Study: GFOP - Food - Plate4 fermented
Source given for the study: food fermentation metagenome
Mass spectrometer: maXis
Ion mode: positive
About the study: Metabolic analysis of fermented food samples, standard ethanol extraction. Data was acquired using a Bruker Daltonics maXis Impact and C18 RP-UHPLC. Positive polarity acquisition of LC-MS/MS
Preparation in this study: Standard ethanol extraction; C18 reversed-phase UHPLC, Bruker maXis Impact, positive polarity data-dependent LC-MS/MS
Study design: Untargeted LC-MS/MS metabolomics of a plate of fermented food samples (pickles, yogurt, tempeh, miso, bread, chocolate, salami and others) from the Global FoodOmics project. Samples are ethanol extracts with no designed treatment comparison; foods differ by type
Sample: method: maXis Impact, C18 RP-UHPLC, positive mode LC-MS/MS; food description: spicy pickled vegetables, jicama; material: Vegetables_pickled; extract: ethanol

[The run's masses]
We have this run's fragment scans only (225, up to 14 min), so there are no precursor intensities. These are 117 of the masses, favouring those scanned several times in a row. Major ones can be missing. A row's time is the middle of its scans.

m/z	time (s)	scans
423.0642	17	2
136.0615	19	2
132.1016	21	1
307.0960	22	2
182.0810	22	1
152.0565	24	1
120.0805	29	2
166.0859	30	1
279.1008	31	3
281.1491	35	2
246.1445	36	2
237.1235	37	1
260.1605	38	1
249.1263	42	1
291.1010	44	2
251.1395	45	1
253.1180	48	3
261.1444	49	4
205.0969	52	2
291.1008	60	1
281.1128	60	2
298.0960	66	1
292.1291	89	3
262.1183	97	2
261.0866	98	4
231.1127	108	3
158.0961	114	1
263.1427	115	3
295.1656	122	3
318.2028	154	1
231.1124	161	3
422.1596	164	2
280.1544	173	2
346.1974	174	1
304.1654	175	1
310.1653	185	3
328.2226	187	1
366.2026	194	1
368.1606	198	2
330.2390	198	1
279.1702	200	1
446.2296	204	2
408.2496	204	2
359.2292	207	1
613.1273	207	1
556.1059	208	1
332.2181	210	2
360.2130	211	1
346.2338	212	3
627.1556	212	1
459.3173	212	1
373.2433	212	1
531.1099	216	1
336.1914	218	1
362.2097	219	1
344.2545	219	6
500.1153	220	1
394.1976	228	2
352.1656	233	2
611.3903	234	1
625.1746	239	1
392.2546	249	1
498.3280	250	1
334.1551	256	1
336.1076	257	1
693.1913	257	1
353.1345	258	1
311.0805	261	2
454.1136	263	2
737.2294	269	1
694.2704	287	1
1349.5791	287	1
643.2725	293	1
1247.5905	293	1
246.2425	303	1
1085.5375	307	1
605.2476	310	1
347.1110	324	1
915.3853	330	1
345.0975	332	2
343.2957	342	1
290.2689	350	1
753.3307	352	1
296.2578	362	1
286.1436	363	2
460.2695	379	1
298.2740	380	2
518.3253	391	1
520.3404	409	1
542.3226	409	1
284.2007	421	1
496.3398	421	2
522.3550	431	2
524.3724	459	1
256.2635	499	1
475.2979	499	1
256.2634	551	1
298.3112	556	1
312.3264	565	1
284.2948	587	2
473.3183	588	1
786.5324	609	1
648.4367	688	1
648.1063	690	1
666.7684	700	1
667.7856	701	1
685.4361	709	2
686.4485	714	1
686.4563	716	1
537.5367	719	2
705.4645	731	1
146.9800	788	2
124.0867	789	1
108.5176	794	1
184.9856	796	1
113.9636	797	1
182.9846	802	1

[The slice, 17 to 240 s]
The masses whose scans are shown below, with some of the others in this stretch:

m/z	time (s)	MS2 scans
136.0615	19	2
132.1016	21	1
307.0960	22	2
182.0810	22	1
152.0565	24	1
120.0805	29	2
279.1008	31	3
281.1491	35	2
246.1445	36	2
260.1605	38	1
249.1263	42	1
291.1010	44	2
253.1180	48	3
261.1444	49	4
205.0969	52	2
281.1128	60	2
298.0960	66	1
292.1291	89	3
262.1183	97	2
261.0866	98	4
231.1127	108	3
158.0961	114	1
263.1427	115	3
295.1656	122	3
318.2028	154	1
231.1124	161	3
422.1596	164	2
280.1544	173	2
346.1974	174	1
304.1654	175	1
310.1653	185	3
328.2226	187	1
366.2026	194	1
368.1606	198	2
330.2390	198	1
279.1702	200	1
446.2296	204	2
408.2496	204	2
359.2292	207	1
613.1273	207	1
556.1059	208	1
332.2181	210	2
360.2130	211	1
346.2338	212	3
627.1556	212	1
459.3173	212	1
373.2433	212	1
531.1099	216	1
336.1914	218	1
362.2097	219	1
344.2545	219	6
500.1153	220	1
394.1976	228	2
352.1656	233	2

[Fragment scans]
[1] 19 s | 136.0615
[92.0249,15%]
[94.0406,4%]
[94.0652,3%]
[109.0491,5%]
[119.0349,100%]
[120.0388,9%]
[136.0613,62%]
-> Ion formula C5H6N5+; adduct and structure open. A better scan would help confirm this. Confidence 0.98.
Assigned peaks:
92.0249 = C4H2N3+ (loss of CH4N2)
94.0406 = C4H4N3+ (loss of CH2N2)
119.0349 = C5H3N4+ (loss of NH3)
136.0613 = precursor

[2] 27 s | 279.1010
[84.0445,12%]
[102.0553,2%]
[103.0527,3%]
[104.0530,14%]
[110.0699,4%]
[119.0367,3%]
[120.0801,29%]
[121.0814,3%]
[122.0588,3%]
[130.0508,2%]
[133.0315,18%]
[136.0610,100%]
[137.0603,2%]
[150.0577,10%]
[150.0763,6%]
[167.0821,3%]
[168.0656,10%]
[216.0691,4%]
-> Tentatively gamma-Glutamylmethionine, CSCCC(NC(=O)CCC(N)C(=O)O)C(=O)O (C10H18N2O5S, [M+H]+). Confidence 0.57. Likely class: Carboxylic acids and derivatives.
Assigned peaks:
84.0445 = C4H6NO+ (loss of C6H13NO4S)
104.0530 = C4H10NS+ (loss of C6H9NO5)
120.0801 = C8H10N+
133.0315 = C5H9O2S+ (loss of C5H10N2O3)
136.0610 = C4H10NO4+ (loss of C6H9NOS)
150.0577 = C5H12NO2S+ (loss of C5H7NO3)
150.0763 = C5H12NO4+ (loss of C5H7NOS)
168.0656 = C8H10NO3+
Possible structures for C10H18N2O5S [M+H]+ (probability):
gamma-Glutamylmethionine, CSCCC(NC(=O)CCC(N)C(=O)O)C(=O)O 57%
none of these 43%

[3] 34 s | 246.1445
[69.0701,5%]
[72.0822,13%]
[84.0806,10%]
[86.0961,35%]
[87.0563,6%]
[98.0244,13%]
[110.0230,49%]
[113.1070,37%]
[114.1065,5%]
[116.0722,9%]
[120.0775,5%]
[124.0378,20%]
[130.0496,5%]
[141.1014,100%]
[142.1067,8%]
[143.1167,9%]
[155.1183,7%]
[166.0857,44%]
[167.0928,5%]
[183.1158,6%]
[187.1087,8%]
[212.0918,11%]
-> Tentatively Asn-Leu, CC(C)CC(NC(=O)C(N)CC(N)=O)C(=O)O or a related isomer (C10H19N3O4, [M+H]+). Confidence 0.64. Likely class: Carboxylic acids and derivatives.
Assigned peaks:
69.0701 = C5H9+ (loss of C5H11N3O4)
84.0806 = C5H10N+ (loss of C5H10N2O4)
86.0961 = C5H12N+ (loss of C5H8N2O4)
110.0230 = C5H4NO2+
113.1070 = C6H13N2+ (loss of C4H7NO4)
130.0496 = C5H8NO3+ (loss of C5H12N2O)
141.1014 = C7H13N2O+ (loss of C3H7NO3)
143.1167 = C7H15N2O+ (loss of C3H5NO3)
155.1183 = C8H15N2O+ (loss of C2H5NO3)
166.0857 = C9H12NO2+

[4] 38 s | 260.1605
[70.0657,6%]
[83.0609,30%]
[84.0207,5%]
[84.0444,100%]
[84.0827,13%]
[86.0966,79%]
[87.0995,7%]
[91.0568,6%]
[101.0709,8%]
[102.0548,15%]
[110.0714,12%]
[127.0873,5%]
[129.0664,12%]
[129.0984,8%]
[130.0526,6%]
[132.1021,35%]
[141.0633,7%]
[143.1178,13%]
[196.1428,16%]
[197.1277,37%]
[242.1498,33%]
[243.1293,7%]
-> Tentatively Gln-Leu, CC(C)CC(NC(=O)C(N)CCC(N)=O)C(=O)O or a related isomer (C11H21N3O4, [M+H]+). Confidence 0.54. Likely class: Carboxylic acids and derivatives.
Assigned peaks:
70.0657 = C4H8N+ (loss of C7H14N2O4)
83.0609 = C4H7N2+ (loss of C7H15NO4)
84.0444 = C4H6NO+ (loss of C7H16N2O3)
86.0966 = C5H12N+ (loss of C6H10N2O4)
101.0709 = C4H9N2O+ (loss of C7H13NO3)
102.0548 = C4H8NO2+ (loss of C7H14N2O2)
110.0714 = C5H8N3+ (loss of C6H14O4)
127.0873 = C6H11N2O+ (loss of C5H11NO3)
129.0664 = C5H9N2O2+ (loss of C6H13NO2)
132.1021 = C6H14NO2+ (loss of C5H8N2O2)
143.1178 = C7H15N2O+ (loss of C4H7NO3)
197.1277 = C10H17N2O2+ (loss of CH5NO2)
242.1498 = C11H20N3O3+ (loss of H2O)

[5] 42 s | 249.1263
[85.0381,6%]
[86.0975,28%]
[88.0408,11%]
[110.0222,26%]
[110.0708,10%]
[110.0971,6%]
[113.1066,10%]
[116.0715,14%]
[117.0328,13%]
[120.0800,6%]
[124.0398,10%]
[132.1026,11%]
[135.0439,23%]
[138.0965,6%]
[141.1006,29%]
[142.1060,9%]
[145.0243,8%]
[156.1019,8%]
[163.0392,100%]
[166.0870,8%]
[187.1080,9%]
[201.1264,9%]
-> Fragments with one fitting formula: 156.1019 C8H14NO2+, 113.1066 C6H13N2+.

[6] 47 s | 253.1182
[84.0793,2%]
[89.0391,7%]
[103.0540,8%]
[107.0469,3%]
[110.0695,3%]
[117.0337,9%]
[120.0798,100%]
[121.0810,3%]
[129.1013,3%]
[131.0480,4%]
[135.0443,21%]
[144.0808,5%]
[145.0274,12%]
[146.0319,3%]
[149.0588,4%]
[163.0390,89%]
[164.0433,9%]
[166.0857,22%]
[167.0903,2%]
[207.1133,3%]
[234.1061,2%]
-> [M+H]+ of C12H16N2O4; probably Ser-phe, NC(CO)C(=O)NC(Cc1ccccc1)C(=O)O or a near isomer. Confidence 0.82. Likely class: Carboxylic acids and derivatives.
Assigned peaks:
89.0391 = C7H5+ (loss of C5H12N2O4)
103.0540 = C8H7+ (loss of C4H10N2O4)
117.0337 = C8H5O+ (loss of C4H12N2O3)
120.0798 = C8H10N+ (loss of C4H7NO4)
135.0443 = C8H7O2+ (loss of C4H10N2O2)
144.0808 = C10H10N+ (loss of C2H7NO4)
145.0274 = C9H5O2+
149.0588 = C9H9O2+ (loss of C3H8N2O2)
163.0390 = C9H7O3+ (loss of C3H10N2O)
166.0857 = C9H12NO2+ (loss of C3H5NO2)
Possible structures for C12H16N2O4 [M+H]+ (probability):
Ser-phe, NC(CO)C(=O)NC(Cc1ccccc1)C(=O)O 45%
none of these 55%

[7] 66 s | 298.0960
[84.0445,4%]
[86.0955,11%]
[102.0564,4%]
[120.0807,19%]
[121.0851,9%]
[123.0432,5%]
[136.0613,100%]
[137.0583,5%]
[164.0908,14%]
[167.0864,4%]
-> [M+H]+ of C11H15N5O3S; probably 5'-methylthioadenosine, CSCC1OC(n2cnc3c(N)ncnc32)C(O)C1O or a near isomer. Confidence 0.73. Likely class: 5'-deoxyribonucleosides.
Assigned peaks:
84.0445 = C4H6NO+
86.0955 = C5H12N+
120.0807 = C8H10N+ (loss of C3H6N4O3S)
123.0432 = C7H7O2+ (loss of C4H9N5OS)
136.0613 = C5H6N5+ (loss of C6H10O3S)
Possible structures for C11H15N5O3S [M+H]+ (probability):
5'-methylthioadenosine, CSCC1OC(n2cnc3c(N)ncnc32)C(O)C1O 37%
none of these 63%

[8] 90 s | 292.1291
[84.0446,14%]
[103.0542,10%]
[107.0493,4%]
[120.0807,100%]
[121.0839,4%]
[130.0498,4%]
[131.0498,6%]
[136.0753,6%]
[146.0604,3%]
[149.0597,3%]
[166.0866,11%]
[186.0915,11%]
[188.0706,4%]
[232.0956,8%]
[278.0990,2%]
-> Formula candidates: C14H18N3O4+, score 0.90. If right, neutral C14H17N3O4, [M+H]+. Assuming C14H18N3O4+: assigned product ions: 232.0956 C13H14NO3+, 188.0706 C11H10NO2+, 186.0915 C12H12NO+, 166.0866 C9H12NO2+, 136.0753 C8H10NO+, 131.0498 C9H7O+, 130.0498 C5H8NO3+, 120.0807 C8H10N+, 107.0493 C7H7O+, 103.0542 C8H7+, 84.0446 C4H6NO+.

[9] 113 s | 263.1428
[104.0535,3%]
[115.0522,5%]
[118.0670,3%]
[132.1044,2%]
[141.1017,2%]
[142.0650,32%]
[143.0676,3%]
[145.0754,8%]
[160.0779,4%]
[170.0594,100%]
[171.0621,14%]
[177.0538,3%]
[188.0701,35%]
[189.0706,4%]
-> Unassigned.

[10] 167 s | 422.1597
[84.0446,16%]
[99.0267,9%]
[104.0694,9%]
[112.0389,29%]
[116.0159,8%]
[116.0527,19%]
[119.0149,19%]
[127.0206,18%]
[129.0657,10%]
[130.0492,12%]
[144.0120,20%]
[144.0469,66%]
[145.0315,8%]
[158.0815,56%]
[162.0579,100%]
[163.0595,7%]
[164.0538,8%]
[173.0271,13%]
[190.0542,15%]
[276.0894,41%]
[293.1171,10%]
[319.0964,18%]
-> Formula candidates: C16H28N3O8S+, score 0.15. Precursor loses C5H7NO3 to 293.1171. Fragments with one fitting formula: 158.0815 C7H12NO3+, 130.0492 C5H8NO3+, 129.0657 C5H9N2O2+, 112.0389 C5H6NO2+, 84.0446 C4H6NO+. Possible markers: 84.0446 (glutamate or glutamine fragment).

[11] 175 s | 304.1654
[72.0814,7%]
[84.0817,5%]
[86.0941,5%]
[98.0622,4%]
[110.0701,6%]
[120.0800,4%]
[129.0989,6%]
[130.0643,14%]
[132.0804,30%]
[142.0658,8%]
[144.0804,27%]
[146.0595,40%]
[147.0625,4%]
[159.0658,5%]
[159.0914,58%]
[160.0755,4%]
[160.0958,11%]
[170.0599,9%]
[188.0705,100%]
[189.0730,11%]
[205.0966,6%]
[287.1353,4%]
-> Tentatively Val-trp, CC(C)C(N)C(=O)NC(Cc1c[nH]c2ccccc12)C(=O)O or a related isomer (C16H21N3O3, [M+H]+). Confidence 0.62. Likely class: Carboxylic acids and derivatives.
Assigned peaks:
72.0814 = C4H10N+
110.0701 = C5H8N3+ (loss of C11H14O3)
130.0643 = C9H8N+ (loss of C7H14N2O3)
132.0804 = C9H10N+ (loss of C7H12N2O3)
142.0658 = C10H8N+ (loss of C6H14N2O3)
144.0804 = C10H10N+ (loss of C6H12N2O3)
146.0595 = C9H8NO+ (loss of C7H14N2O2)
159.0914 = C10H11N2+ (loss of C6H11NO3)
160.0755 = C10H10NO+ (loss of C6H12N2O2)
170.0599 = C11H8NO+ (loss of C5H14N2O2)
188.0705 = C11H10NO2+ (loss of C5H12N2O)
205.0966 = C11H13N2O2+ (loss of C5H9NO)

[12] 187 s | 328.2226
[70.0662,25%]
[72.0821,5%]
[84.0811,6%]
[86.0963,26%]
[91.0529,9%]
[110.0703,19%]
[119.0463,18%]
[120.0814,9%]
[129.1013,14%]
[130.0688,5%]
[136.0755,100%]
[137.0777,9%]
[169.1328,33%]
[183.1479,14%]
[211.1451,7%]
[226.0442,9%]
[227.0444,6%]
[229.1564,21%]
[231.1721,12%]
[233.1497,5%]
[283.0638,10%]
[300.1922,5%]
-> Tentatively Diprotin B, CC(C)CC(NC(=O)C1CCCN1C(=O)C(N)C(C)C)C(=O)O or a related isomer (C16H29N3O4, [M+H]+). A better scan would help confirm this. Confidence 0.51.
Assigned peaks:
84.0811 = C5H10N+
86.0963 = C5H12N+
110.0703 = C5H8N3+
120.0814 = C8H10N+
129.1013 = C6H13N2O+ (loss of C10H17NO3)
136.0755 = C8H10NO+ (loss of C8H20N2O3)
169.1328 = C9H17N2O+ (loss of C7H13NO3)
183.1479 = C10H19N2O+ (loss of C6H11NO3)
229.1564 = C14H19N3+•
231.1721 = C14H21N3+•
233.1497 = C10H21N2O4+ (loss of C6H9N)
300.1922 = C14H26N3O4+ (loss of C2H4)
Possible structures for C16H29N3O4 [M+H]+ (probability):
Diprotin B, CC(C)CC(NC(=O)C1CCCN1C(=O)C(N)C(C)C)C(=O)O 24%
CCC(C)C(NC(=O)C1CCCN1C(=O)C(N)C(C)C)C(=O)O 9%
none of these 67%

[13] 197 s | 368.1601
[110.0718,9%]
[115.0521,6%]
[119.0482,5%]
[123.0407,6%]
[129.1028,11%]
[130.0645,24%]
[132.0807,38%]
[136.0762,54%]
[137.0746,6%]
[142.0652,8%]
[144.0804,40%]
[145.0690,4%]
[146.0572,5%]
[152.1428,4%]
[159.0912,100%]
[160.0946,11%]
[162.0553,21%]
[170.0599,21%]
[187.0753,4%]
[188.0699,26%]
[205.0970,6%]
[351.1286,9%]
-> Tentatively Tryptophyltyrosine, NC(Cc1c[nH]c2ccccc12)C(=O)NC(Cc1ccc(O)cc1)C(=O)O or a related isomer (C20H21N3O4, [M+H]+). Confidence 0.70. Likely class: Carboxylic acids and derivatives.
Assigned peaks:
110.0718 = C5H8N3+
119.0482 = C8H7O+
123.0407 = C2H7N2O4+
129.1028 = C6H13N2O+
130.0645 = C9H8N+
132.0807 = C9H10N+
136.0762 = C8H10NO+
142.0652 = C10H8N+
144.0804 = C10H10N+
159.0912 = C10H11N2+
162.0553 = C9H8NO2+
170.0599 = C11H8NO+ (loss of C9H14N2O3)
188.0699 = C11H10NO2+ (loss of C9H12N2O2)
205.0970 = C11H13N2O2+ (loss of C9H9NO2)

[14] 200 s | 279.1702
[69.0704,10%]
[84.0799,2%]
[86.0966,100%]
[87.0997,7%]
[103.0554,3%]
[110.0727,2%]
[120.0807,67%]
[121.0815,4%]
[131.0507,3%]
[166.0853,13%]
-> Putatively H-Leu-Phe-OH (C15H22N2O3, [M+H]+): c1(CC(NC(=O)C(N)CC(C)C)C(=O)O)ccccc1 Regioisomers cannot be ruled out by MS2. (Organic acids and derivatives > Carboxylic acids and derivatives).
Assigned peaks:
69.0704 = C5H9+
84.0799 = C5H10N+ (loss of C10H13NO3)
86.0966 = C5H12N+ (loss of C10H11NO3)
120.0807 = C8H10N+ (loss of C7H13NO3)
166.0853 = C9H12NO2+ (loss of C6H11NO)

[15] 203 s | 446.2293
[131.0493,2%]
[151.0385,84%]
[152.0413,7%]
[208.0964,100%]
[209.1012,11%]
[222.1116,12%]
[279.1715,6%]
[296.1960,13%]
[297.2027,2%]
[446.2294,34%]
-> Ion C23H32N3O6+, likely [M+H]+ of C23H31N3O6; structure open. Confidence 0.96.
Assigned peaks:
151.0385 = C8H7O3+
208.0964 = C11H14NO3+
222.1116 = C12H16NO3+
296.1960 = C15H26N3O3+ (loss of C8H6O3)
446.2294 = precursor
Possible structures for C23H31N3O6 [M+H]+ (probability):
COc1cc(C(=O)NCCCCNCCCNC(=O)c2ccc(O)c(OC)c2)ccc1O (in silico) 14%
O=C(Cc1ccc(O)c(O)c1)NCCCCNCCCNC(=O)Cc1ccc(O)c(O)c1 11%
COc1cccc(C(=O)NCCCCNCCCNC(=O)c2cccc(OC)c2O)c1O (in silico) 4%
none of these 71%

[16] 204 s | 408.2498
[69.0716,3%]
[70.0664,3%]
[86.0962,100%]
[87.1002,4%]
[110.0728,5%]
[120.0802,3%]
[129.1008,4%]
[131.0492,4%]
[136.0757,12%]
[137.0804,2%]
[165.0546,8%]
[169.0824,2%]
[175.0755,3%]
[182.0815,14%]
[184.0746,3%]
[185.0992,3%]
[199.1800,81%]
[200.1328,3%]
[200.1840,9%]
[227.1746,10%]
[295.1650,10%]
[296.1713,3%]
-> Tentatively Ile-Ile-Tyr, CCC(C)C(N)C(=O)NC(C(=O)NC(Cc1ccc(O)cc1)C(=O)O)C(C)CC or a related isomer (C21H33N3O5, [M+H]+). Confidence 0.53. Likely class: Polypeptides.
Assigned peaks:
86.0962 = C5H12N+
136.0757 = C8H10NO+
165.0546 = C9H9O3+
182.0815 = C9H12NO3+
199.1800 = C11H23N2O+
227.1746 = C12H23N2O2+ (loss of C9H11NO3)
295.1650 = C15H23N2O4+ (loss of C6H11NO)
Possible structures for C21H33N3O5 [M+H]+ (probability):
Ile-Ile-Tyr, CCC(C)C(N)C(=O)NC(C(=O)NC(Cc1ccc(O)cc1)C(=O)O)C(C)CC 14%
Ile-Leu-Tyr, CCC(C)C(N)C(=O)NC(CC(C)C)C(=O)NC(Cc1ccc(O)cc1)C(=O)O 8%
Leu-Leu-Tyr, CC(C)CC(N)C(=O)NC(CC(C)C)C(=O)NC(Cc1ccc(O)cc1)C(=O)O 6%
Leu-Ile-Tyr, CCC(C)C(NC(=O)C(N)CC(C)C)C(=O)NC(Cc1ccc(O)cc1)C(=O)O 6%
none of these 66%

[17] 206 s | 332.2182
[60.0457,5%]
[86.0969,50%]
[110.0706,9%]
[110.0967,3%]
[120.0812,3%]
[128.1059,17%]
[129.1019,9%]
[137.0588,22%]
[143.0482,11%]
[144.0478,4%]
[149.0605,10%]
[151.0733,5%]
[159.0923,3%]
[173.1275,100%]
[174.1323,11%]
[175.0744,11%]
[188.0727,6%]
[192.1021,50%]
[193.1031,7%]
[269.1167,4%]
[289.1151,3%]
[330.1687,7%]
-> Ion C15H30N3O5+, likely [M+H]+ of C15H29N3O5; structure open. Confidence 0.96. Likely class: Carboxylic acids and derivatives.
Assigned peaks:
86.0969 = C5H12N+
110.0706 = C5H8N3+
128.1059 = C7H14NO+
129.1019 = C6H13N2O+
137.0588 = C8H9O2+
143.0482 = C10H7O+
173.1275 = C8H17N2O2+ (loss of C7H13NO3)
175.0744 = C11H11O2+

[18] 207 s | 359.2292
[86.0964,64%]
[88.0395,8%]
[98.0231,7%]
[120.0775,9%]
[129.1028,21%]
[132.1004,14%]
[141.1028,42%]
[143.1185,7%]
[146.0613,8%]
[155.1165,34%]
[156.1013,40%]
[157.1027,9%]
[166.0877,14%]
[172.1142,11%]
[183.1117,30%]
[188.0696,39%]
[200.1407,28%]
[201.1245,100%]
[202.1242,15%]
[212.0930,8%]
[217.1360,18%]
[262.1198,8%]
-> Ion formula probably C16H31N4O5+. This spectrum alone may not be enough to confirm it. Confidence 0.67.
Assigned peaks:
86.0964 = C5H12N+
88.0395 = C3H6NO2+
98.0231 = C4H4NO2+
129.1028 = C6H13N2O+
141.1028 = C7H13N2O+
143.1185 = C7H15N2O+
156.1013 = C8H14NO2+
183.1117 = C9H15N2O2+ (loss of C7H16N2O3)
188.0696 = C11H10NO2+

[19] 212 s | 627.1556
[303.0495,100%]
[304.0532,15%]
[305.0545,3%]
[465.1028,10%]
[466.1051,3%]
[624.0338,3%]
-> Ion formula C27H31O17+; adduct and structure open. Confidence 0.99. Likely class: Flavonoids.
Assigned peaks:
303.0495 = C15H11O7+
465.1028 = C21H21O12+ (loss of C6H10O5)
Possible structures (probability):
Delphinidin 3,5-diglucoside, OCC1OC(Oc2cc3c(OC4OC(CO)C(O)C(O)C4O)cc(O)cc3[o+]c2-c2cc(O)c(O)c(O)c2)C(O)C(O)C1O as [M]+ 18%
q-Gal-glu, O=c1c(OC2OC(CO)C(O)C(O)C2O)c(-c2ccc(O)c(O)c2)oc2cc(OC3OC(CO)C(O)C(O)C3O)cc(O)c12 as [M+H]+ 8%
none of these 74%

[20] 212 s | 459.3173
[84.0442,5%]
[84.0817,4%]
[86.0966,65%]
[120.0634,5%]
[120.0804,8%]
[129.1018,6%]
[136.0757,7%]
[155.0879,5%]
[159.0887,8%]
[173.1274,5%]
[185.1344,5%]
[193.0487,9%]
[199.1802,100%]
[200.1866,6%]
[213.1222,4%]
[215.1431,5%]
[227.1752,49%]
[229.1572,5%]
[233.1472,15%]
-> Ion formula probably C22H43N4O6+. Confidence 0.86.
Assigned peaks:
84.0442 = C4H6NO+
86.0966 = C5H12N+
120.0804 = C8H10N+
129.1018 = C6H13N2O+
136.0757 = C8H10NO+
173.1274 = C8H17N2O2+
193.0487 = C10H9O4+
199.1802 = C11H23N2O+
215.1431 = C15H19O+
227.1752 = C12H23N2O2+

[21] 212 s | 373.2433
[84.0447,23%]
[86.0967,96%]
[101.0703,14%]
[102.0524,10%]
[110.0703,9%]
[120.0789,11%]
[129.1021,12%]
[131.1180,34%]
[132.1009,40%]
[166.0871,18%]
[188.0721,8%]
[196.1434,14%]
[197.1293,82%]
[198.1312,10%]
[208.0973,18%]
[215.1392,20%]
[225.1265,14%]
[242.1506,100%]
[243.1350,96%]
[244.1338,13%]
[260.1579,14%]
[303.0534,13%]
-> Tentatively Gln-Leu-Ile, CCC(C)C(NC(=O)C(CC(C)C)NC(=O)C(N)CCC(N)=O)C(=O)O or a related isomer (C17H32N4O5, [M+H]+). Confidence 0.51.
Assigned peaks:
84.0447 = C4H6NO+
86.0967 = C5H12N+
101.0703 = C4H9N2O+
110.0703 = C5H8N3+
129.1021 = C6H13N2O+
131.1180 = C6H15N2O+
132.1009 = C6H14NO2+
196.1434 = C10H18N3O+ (loss of C7H15NO4)
215.1392 = C10H19N2O3+ (loss of C7H14N2O2)
243.1350 = C14H17N3O+•
244.1338 = C15H18NO2+

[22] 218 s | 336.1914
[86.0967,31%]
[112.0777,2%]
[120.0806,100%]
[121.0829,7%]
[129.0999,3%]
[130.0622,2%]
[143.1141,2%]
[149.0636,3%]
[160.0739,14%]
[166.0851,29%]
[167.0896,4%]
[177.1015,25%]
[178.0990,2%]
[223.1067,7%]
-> Ion C17H26N3O4+, likely [M+H]+ of C17H25N3O4; structure open. Confidence 0.94.
Assigned peaks:
86.0967 = C5H12N+
120.0806 = C8H10N+
166.0851 = C9H12NO2+ (loss of C8H14N2O2)
177.1015 = C10H13N2O+ (loss of C7H13NO3)
223.1067 = C11H15N2O3+ (loss of C6H11NO)
Possible structures for C17H25N3O4 [M+H]+ (probability):
Gly-Phe-Leu, CC(C)CC(NC(=O)C(Cc1ccccc1)NC(=O)CN)C(=O)O 20%
Gly-Phe-Ile, CCC(C)C(NC(=O)C(Cc1ccccc1)NC(=O)CN)C(=O)O 6%
Phe-Gly-Leu, CC(C)CC(NC(=O)CNC(=O)C(N)Cc1ccccc1)C(=O)O 3%
none of these 71%

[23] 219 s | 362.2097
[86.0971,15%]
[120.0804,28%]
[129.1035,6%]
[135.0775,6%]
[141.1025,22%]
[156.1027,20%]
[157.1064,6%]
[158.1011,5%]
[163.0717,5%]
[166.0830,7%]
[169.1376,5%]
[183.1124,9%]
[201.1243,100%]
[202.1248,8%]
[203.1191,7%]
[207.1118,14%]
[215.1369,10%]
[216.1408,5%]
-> Fragments with one fitting formula: 141.1025 C7H13N2O+, 120.0804 C8H10N+. Possible markers: 120.0804 (phenylalanine immonium).

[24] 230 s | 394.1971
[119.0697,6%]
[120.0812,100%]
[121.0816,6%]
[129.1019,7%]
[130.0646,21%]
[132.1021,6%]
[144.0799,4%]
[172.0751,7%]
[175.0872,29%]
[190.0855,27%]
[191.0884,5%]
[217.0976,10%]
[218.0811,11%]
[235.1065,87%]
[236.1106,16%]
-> Ion C19H28N3O6+, likely [M+H]+ of C19H27N3O6; structure open. Confidence 0.96. Likely class: Polypeptides.
Assigned peaks:
119.0697 = C5H11O3+
120.0812 = C8H10N+
129.1019 = C6H13N2O+
130.0646 = C9H8N+
132.1021 = C6H14NO2+
144.0799 = C10H10N+
172.0751 = C11H10NO+
190.0855 = C11H12NO2+
217.0976 = C12H13N2O2+ (loss of C7H15NO4)
218.0811 = C12H12NO3+ (loss of C7H16N2O3)
235.1065 = C12H15N2O3+ (loss of C7H13NO3)

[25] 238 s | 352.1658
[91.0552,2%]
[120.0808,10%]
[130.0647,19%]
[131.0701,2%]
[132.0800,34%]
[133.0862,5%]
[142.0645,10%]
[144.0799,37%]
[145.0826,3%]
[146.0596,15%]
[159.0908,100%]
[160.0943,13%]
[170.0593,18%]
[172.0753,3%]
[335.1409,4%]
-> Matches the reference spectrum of Trp-Phe. Formula C20H21N3O3, ion [M+H]+, structure NC(Cc1c[nH]c2ccccc12)C(=O)NC(Cc1ccccc1)C(=O)O. (Organic acids and derivatives / Carboxylic acids and derivatives).
Assigned peaks:
120.0808 = C8H10N+ phenylalanine immonium
130.0647 = C9H8N+ indolylmethyl (quinolinium)
132.0800 = C9H10N+
142.0645 = C10H8N+
144.0799 = C10H10N+
146.0596 = C9H8NO+
159.0908 = C10H11N2+ tryptophan immonium
170.0593 = C11H8NO+ (loss of C9H14N2O2)

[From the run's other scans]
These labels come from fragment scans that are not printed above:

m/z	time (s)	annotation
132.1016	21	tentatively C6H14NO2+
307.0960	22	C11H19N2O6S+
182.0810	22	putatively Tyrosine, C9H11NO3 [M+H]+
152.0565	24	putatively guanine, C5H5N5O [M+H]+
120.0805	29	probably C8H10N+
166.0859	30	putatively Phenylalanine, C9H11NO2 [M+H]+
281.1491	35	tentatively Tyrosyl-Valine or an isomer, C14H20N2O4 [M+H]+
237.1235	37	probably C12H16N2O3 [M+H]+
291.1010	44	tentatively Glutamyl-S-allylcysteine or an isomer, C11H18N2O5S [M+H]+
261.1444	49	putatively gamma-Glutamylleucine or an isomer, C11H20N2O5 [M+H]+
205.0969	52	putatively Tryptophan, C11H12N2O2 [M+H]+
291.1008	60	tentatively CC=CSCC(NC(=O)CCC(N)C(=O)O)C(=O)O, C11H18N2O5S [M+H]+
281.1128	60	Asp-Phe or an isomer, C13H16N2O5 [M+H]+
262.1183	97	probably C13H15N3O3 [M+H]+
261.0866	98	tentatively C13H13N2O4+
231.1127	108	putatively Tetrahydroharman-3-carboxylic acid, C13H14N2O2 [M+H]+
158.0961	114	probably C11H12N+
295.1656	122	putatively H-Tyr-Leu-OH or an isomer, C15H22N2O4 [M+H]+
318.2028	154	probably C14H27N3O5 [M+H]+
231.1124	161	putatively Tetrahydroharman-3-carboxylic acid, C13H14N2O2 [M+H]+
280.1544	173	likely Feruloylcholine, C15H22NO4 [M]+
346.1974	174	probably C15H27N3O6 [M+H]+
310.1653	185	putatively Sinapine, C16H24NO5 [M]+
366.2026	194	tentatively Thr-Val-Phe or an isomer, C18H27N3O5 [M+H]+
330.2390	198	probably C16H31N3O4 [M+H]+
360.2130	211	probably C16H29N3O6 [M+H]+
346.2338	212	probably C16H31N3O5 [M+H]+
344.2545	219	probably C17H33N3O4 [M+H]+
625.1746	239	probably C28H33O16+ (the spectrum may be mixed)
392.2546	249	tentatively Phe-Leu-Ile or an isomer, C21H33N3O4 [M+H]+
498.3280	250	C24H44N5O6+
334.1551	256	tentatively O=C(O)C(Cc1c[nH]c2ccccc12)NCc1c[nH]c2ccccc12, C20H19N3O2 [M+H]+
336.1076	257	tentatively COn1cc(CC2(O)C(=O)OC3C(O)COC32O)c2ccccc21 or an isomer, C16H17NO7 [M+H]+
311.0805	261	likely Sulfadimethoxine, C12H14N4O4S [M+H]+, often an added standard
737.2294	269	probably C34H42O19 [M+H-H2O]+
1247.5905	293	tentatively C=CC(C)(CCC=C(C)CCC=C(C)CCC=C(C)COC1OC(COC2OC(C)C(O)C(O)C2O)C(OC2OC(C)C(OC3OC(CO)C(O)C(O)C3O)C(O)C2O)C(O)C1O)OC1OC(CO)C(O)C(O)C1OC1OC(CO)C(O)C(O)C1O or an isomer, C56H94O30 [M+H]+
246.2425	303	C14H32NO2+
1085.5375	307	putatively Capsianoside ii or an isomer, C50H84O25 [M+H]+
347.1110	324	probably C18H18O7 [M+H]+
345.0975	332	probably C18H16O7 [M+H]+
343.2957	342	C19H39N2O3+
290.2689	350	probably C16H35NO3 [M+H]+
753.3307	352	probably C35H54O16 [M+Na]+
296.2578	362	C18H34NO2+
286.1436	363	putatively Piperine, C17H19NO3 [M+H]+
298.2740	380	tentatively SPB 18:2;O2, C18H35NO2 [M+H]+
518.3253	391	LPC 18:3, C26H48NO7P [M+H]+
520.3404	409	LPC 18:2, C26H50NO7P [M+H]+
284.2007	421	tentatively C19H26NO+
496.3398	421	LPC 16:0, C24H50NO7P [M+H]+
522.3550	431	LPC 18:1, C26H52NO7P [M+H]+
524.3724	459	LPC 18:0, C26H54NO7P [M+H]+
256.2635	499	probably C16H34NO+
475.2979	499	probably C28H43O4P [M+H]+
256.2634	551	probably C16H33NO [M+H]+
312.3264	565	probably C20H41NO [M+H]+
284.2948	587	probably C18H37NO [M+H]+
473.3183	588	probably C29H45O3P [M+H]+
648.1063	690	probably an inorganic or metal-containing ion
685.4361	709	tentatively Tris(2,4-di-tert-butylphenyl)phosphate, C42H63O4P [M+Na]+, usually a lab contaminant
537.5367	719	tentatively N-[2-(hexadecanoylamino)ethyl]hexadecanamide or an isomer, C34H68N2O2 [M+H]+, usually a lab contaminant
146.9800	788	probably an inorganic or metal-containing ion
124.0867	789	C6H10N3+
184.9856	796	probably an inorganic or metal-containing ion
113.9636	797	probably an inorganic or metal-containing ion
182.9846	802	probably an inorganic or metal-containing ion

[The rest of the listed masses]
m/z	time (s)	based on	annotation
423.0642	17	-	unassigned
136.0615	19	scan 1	probably C5H6N5+
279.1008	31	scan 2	tentatively gamma-Glutamylmethionine, C10H18N2O5S [M+H]+
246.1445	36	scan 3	tentatively Asn-Leu or an isomer, C10H19N3O4 [M+H]+
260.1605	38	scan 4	tentatively Gln-Leu or an isomer, C11H21N3O4 [M+H]+
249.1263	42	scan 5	unassigned
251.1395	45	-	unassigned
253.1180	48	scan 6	likely Ser-phe or an isomer, C12H16N2O4 [M+H]+
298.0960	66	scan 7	likely 5'-methylthioadenosine or an isomer, C11H15N5O3S [M+H]+
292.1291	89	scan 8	unassigned
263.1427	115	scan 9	unassigned
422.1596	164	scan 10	unassigned
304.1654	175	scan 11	tentatively Val-trp or an isomer, C16H21N3O3 [M+H]+
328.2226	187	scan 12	tentatively Diprotin B or an isomer, C16H29N3O4 [M+H]+
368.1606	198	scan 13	tentatively Tryptophyltyrosine or an isomer, C20H21N3O4 [M+H]+
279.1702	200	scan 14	putatively H-Leu-Phe-OH or an isomer, C15H22N2O3 [M+H]+
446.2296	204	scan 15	probably C23H31N3O6 [M+H]+
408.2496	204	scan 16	tentatively Ile-Ile-Tyr or an isomer, C21H33N3O5 [M+H]+
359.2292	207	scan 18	tentatively C16H31N4O5+
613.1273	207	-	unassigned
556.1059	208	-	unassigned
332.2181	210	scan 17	probably C15H29N3O5 [M+H]+
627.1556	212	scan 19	C27H31O17+
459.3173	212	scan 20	tentatively C22H43N4O6+
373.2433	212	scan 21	tentatively Gln-Leu-Ile or an isomer, C17H32N4O5 [M+H]+
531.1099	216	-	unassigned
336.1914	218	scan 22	probably C17H25N3O4 [M+H]+
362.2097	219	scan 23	unassigned
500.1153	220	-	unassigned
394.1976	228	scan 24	probably C19H27N3O6 [M+H]+
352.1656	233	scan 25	putatively Trp-Phe, C20H21N3O3 [M+H]+
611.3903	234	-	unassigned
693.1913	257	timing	probably [2M+Na]+ of the molecule that gives 336.1076 (tentatively COn1cc(CC2(O)C(=O)OC3C(O)COC32O)c2ccccc21 or an isomer)
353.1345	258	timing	probably [M+NH4]+ of the molecule that gives 336.1076 (tentatively COn1cc(CC2(O)C(=O)OC3C(O)COC32O)c2ccccc21 or an isomer)
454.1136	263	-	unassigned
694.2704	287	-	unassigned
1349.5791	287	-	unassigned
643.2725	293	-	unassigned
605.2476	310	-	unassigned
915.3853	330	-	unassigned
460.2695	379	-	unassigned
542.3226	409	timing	probably [M+Na]+ of the molecule that gives 520.3404 (LPC 18:2)
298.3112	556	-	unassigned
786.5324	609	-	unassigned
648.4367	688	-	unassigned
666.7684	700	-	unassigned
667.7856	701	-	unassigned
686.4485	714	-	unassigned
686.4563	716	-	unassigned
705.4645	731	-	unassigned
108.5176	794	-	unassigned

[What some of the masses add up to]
- At 257 s, 3 masses probably come from one molecule, tentatively COn1cc(CC2(O)C(=O)OC3C(O)COC32O)c2ccccc21 or an isomer (C16H17NO7): 336.1076 [M+H]+, 353.1345 [M+NH4]+ and 693.1913 [2M+Na]+.
- At 409 s, 2 masses probably come from one molecule, LPC 18:2 (C26H50NO7P): 520.3404 [M+H]+ and 542.3226 [M+Na]+.